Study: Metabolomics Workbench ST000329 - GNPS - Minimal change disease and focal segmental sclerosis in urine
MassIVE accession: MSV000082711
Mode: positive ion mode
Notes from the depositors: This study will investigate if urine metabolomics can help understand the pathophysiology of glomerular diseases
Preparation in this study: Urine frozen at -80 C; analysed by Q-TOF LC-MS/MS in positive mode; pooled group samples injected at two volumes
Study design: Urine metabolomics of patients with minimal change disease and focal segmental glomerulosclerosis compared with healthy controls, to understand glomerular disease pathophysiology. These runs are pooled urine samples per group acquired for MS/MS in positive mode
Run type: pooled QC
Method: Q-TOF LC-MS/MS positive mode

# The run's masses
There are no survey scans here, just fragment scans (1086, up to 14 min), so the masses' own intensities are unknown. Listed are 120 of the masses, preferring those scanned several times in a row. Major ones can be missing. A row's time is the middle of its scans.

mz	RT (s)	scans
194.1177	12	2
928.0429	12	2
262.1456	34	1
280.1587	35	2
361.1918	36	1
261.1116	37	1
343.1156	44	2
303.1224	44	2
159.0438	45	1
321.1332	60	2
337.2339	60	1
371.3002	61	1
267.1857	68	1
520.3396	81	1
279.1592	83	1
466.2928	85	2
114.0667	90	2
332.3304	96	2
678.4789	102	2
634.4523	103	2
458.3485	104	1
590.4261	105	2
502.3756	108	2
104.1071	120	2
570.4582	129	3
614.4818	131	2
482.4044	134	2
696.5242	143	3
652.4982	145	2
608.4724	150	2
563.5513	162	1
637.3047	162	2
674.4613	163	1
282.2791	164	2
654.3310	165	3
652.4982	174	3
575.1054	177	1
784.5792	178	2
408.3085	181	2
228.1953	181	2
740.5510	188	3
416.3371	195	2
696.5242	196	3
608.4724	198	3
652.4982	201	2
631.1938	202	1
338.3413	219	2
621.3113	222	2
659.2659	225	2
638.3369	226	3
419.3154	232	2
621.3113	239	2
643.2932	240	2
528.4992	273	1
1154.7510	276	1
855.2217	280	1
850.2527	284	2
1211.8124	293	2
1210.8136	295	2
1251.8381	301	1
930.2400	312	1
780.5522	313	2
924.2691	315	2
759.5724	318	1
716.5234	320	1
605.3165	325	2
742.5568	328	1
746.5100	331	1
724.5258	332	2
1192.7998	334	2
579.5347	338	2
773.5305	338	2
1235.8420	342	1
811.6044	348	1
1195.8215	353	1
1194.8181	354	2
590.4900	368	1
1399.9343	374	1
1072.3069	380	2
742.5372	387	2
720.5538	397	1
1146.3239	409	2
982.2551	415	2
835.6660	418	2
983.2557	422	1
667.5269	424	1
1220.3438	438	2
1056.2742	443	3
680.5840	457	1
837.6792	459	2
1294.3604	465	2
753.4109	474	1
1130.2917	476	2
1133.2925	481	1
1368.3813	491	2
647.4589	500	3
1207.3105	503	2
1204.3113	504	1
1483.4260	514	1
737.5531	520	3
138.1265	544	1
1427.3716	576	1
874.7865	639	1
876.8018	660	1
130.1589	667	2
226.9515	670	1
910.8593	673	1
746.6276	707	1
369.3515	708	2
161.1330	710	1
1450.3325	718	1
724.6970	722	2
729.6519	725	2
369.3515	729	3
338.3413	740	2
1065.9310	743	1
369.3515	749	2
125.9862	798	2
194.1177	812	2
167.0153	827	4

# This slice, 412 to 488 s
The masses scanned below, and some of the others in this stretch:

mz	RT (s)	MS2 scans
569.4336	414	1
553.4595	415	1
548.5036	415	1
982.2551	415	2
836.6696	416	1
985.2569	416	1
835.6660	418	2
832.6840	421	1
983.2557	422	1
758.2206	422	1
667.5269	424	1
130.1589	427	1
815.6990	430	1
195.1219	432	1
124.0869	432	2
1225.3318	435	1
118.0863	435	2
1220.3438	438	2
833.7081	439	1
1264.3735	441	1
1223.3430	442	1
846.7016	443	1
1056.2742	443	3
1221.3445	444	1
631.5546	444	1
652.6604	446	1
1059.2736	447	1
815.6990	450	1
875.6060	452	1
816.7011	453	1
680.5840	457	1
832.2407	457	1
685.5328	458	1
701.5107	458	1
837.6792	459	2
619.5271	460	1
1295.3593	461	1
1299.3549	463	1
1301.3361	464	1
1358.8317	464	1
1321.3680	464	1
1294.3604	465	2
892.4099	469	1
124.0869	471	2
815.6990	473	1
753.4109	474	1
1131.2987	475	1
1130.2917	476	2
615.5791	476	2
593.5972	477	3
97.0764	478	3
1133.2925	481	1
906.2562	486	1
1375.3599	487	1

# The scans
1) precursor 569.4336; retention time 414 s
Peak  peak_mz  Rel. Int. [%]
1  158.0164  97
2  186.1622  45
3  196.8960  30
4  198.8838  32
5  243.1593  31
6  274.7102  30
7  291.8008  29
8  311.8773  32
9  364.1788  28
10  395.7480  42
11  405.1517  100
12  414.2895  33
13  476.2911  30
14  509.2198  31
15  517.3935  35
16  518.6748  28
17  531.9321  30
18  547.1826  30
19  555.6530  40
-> Ion formula probably C35H62KO3+. Another ion of the same compound would help confirm this. Much of the strong signal is not assigned to this ion.

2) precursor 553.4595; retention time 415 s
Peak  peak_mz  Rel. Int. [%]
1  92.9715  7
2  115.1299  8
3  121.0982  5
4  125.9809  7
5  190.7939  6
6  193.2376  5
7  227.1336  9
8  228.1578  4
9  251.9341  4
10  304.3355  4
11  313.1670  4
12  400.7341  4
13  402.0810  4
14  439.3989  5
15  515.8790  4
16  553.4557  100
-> Ion formula C35H62NaO3+; adduct and structure open. Another ion of the same compound would help confirm this.

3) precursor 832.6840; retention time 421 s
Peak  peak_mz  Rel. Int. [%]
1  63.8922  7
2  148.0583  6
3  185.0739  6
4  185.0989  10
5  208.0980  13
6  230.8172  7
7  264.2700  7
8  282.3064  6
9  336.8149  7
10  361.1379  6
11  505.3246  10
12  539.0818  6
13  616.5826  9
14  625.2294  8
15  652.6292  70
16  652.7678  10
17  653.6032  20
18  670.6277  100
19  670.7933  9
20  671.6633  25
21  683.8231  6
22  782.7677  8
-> Ion formula probably C47H94NO10+.
Peak formulas, by exact mass: 616.5826: C37H78NO5+; 653.6032: C41H81O5+ (loss of C6H13NO5); 670.6277: C41H84NO5+ (loss of C6H10O5)

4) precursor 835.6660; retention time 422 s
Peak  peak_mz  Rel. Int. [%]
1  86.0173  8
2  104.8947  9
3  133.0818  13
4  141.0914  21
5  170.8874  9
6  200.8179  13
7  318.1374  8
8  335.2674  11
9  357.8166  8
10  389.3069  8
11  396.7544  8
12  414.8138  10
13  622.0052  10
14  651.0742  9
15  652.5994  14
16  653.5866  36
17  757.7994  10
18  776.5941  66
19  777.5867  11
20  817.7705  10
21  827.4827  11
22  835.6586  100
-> Likely formula C47H93N2O6P ([M+Na]+, ion C47H93N2NaO6P+).

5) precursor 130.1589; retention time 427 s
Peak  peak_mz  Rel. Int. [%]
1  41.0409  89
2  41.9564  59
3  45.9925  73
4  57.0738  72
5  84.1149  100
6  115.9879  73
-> Ion formula probably C8H20N+. Much of the strong signal is not assigned to this ion.

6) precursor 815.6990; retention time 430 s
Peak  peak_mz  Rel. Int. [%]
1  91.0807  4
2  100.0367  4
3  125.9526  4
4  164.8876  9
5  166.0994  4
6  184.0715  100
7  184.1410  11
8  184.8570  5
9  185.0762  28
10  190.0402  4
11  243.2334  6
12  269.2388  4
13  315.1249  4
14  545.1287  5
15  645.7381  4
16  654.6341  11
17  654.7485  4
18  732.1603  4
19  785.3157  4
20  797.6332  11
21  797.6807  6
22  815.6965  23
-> Level 3: SM 42:1;O2 | C47H95N2O6P | [M+H]+.
Peak formulas, by exact mass: 184.0715: C5H15NO4P+; 815.6965: precursor

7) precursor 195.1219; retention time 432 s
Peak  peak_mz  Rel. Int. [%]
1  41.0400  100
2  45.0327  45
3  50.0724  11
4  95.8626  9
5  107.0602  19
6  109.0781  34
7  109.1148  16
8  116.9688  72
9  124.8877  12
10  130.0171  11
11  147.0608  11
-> No formula scored well. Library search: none.

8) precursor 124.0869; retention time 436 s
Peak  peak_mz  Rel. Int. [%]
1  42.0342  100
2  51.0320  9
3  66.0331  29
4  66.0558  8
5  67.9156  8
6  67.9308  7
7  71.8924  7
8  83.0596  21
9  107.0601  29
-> Ion formula C6H10N3+; adduct and structure open.
Peak formulas, by exact mass: 42.0342: C2H4N+ (loss of C4H6N2); 66.0331: C4H4N+ (loss of C2H6N2); 83.0596: C4H7N2+ (loss of C2H3N); 107.0601: C6H7N2+ (loss of NH3)

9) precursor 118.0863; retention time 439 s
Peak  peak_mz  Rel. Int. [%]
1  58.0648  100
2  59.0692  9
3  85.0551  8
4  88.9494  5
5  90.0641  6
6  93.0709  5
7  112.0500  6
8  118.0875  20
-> Ion formula C5H12NO2+; adduct and structure open.
Peak formulas, by exact mass: 58.0648: C3H8N+ (loss of C2H4O2)

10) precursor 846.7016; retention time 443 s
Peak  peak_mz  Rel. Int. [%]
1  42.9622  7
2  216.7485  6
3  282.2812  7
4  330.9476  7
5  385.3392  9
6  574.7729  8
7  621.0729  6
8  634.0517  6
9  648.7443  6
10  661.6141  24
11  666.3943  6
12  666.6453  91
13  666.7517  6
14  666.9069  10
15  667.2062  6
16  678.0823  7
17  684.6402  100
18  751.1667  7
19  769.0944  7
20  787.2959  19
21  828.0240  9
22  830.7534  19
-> Ion formula C48H96NO10+; adduct and structure open.

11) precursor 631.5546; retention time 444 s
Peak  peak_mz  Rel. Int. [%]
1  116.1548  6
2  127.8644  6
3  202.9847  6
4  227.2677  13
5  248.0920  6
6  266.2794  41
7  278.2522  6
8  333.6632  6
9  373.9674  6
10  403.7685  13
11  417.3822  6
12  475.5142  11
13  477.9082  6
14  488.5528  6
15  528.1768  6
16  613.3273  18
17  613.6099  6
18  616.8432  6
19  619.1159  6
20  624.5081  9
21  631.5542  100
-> Ion formula probably C38H76KN2O2+. Another ion of the same compound would help confirm this.

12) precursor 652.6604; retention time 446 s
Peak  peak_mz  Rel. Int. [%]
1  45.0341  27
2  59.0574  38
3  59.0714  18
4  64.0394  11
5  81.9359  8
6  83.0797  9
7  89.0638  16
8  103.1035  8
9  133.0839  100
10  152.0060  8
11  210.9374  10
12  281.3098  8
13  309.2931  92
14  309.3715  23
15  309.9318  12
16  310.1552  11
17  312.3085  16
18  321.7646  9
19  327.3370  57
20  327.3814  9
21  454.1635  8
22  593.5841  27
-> Ion formula probably C42H86NO3+. Much of the strong signal is not assigned to this ion.

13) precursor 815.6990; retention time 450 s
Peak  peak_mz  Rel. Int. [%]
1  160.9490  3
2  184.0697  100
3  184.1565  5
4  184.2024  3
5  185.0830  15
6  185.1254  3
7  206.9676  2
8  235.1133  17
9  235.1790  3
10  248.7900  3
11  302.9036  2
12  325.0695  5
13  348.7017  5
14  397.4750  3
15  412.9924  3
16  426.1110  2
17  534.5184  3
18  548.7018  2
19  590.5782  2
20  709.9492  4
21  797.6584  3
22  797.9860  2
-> Ion formula C47H96N2O6P+; adduct and structure open.

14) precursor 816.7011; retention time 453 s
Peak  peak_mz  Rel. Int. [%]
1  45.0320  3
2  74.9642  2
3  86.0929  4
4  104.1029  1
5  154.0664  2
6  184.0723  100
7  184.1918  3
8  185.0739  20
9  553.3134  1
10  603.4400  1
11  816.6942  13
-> Tentatively the lipid SM 42:1;O2 (C47H95N2O6P, [M+H]+). The selected precursor is its M+1 isotope peak.

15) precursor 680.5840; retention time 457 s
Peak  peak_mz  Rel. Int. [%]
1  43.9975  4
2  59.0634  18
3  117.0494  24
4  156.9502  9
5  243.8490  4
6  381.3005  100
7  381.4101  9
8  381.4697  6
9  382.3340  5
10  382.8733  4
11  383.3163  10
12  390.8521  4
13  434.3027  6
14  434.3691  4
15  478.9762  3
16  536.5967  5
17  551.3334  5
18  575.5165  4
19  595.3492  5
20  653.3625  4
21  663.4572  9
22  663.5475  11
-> Ion formula probably C41H78NO6+.
Peak formulas, by exact mass: 381.3005: C23H41O4+; 383.3163: C23H43O4+

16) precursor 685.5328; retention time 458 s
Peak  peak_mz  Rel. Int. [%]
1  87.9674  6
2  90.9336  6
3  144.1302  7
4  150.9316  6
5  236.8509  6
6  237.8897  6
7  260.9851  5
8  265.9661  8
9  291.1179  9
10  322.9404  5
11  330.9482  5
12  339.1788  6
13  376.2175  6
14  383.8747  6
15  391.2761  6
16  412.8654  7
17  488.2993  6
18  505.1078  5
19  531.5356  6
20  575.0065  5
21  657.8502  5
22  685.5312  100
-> Reads as inorganic or metal-containing ion.

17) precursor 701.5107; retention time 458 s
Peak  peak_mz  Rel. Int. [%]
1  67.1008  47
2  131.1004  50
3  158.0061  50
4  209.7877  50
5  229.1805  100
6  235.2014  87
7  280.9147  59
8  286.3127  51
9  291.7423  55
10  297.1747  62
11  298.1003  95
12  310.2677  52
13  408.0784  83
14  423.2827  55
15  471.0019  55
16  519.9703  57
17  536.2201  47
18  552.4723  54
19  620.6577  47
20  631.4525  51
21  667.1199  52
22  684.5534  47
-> Ion formula probably C41H74KO6+. Another ion of the same compound would help confirm this. Much of the strong signal is not assigned to this ion.

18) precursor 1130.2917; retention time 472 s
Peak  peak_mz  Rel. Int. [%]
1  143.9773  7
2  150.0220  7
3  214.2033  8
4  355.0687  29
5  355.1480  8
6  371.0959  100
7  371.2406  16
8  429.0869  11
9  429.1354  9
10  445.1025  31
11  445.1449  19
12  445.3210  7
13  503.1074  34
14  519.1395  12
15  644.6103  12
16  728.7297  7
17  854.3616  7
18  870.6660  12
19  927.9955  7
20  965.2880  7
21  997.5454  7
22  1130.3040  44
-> Reads as siloxane background ion. A better scan would help confirm this.

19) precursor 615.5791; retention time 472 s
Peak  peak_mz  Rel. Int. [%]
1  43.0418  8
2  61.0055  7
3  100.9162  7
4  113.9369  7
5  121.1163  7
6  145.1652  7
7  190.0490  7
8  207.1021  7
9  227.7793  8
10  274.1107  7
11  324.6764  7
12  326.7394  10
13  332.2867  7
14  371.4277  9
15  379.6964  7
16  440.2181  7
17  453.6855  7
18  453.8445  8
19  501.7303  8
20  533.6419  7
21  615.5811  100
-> Ion formula probably C38H76N2NaO2+. Another ion of the same compound would help confirm this.

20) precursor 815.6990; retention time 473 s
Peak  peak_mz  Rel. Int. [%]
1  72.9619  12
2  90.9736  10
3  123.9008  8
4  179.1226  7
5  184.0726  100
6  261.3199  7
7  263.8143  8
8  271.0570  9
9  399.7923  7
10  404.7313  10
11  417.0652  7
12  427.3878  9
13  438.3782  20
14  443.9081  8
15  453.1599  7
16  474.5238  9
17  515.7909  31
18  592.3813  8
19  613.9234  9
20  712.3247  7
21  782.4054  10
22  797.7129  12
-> Level 3: SM 42:1;O2 | C47H95N2O6P | [M+H]+. Sum composition; the individual chains are not resolved.
Peak formulas, by exact mass: 184.0726: C5H15NO4P+; 427.3878: C25H51N2O3+

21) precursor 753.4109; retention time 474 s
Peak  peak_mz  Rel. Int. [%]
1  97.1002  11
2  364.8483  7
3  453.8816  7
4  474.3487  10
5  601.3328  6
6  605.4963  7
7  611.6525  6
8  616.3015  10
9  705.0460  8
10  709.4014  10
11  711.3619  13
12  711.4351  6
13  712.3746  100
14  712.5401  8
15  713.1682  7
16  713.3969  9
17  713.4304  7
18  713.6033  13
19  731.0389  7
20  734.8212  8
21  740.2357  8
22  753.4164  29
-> Losses from the precursor: C3H6 to 711.3619. No formula scored well. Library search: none.

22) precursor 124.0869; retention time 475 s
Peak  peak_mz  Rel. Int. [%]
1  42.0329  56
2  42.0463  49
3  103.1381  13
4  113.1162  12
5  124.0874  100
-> Likely formula C6H9N3 ([M+H]+, ion C6H10N3+).
Peak formulas, by exact mass: 42.0329: C2H4N+ (loss of C4H6N2); 124.0874: precursor
Ranked candidates for C6H9N3 [M+H]+: 0.49 3,3'-Iminobispropanenitrile, N#CCCNCCC#N; 0.08 benzene-1,3,5-triamine, Nc1cc(N)cc(N)c1; 0.43 other

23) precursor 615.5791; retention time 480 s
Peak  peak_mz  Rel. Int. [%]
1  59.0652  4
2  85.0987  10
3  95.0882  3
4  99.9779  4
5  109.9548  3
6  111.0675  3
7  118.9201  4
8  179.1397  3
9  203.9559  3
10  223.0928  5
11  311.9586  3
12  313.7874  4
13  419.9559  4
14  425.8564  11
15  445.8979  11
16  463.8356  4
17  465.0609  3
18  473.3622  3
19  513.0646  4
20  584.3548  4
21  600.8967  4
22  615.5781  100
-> Ion formula probably C38H76N2NaO2+. Another ion of the same compound would help confirm this.

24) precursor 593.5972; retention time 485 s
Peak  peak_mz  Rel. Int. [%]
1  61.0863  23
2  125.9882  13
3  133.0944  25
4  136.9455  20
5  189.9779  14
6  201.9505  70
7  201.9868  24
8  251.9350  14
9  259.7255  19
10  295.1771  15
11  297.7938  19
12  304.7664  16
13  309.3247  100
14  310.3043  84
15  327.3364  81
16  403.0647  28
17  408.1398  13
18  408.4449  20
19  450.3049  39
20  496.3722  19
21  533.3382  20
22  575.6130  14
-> Likely formula C38H76N2O2 ([M+H]+, ion C38H77N2O2+). Much of the strong signal is not assigned to this ion.

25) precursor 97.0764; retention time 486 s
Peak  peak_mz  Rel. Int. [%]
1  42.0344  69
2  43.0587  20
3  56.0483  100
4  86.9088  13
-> Ion formula probably C5H9N2+.
Peak formulas, by exact mass: 42.0344: C2H4N+ (loss of C3H5N); 56.0483: C3H6N+ (loss of C2H3N)

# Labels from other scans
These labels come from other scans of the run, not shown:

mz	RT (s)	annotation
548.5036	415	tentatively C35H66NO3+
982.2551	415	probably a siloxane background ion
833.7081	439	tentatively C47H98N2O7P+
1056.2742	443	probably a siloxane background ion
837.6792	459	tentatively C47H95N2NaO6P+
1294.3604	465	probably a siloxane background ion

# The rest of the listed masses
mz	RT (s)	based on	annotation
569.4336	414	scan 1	tentatively C35H62KO3+ (the spectrum may be mixed)
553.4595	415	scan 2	probably C35H62NaO3+
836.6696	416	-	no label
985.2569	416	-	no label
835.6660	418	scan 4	probably C47H93N2O6P [M+Na]+
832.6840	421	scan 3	tentatively C47H94NO10+
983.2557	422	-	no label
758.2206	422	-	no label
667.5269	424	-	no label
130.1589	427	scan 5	tentatively C8H20N+ (the spectrum may be mixed)
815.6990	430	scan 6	SM 42:1;O2, C47H95N2O6P [M+H]+
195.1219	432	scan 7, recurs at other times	no label (perhaps background, or a peak's tail)
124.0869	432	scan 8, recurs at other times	C6H10N3+ (perhaps background, or a peak's tail)
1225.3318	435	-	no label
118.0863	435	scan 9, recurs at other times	C5H12NO2+ (perhaps background, or a peak's tail)
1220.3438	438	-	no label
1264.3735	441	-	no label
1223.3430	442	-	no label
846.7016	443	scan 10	probably C48H96NO10+
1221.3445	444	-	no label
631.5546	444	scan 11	tentatively C38H76KN2O2+
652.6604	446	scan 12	tentatively C42H86NO3+ (the spectrum may be mixed)
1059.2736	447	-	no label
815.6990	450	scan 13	probably C47H96N2O6P+
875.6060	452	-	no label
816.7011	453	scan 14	perhaps an isotope peak of C47H96N2O6P+
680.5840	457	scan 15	tentatively C41H78NO6+
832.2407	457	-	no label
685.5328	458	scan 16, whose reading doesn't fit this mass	no label
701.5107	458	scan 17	tentatively C41H74KO6+ (the spectrum may be mixed)
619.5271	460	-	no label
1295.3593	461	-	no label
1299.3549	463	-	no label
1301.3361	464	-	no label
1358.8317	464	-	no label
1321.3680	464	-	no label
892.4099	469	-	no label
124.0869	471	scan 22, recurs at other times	probably C6H9N3 [M+H]+ (perhaps background, or a peak's tail)
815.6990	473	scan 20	SM 42:1;O2, C47H95N2O6P [M+H]+
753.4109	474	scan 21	no label
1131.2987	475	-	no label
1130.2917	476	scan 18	probably a siloxane background ion
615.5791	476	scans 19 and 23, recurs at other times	tentatively C38H76N2NaO2+ (perhaps background, or a peak's tail)
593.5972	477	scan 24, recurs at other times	probably C38H76N2O2 [M+H]+ (the spectrum may be mixed) (perhaps background, or a peak's tail)
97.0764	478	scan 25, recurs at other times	tentatively C5H9N2+ (perhaps background, or a peak's tail)
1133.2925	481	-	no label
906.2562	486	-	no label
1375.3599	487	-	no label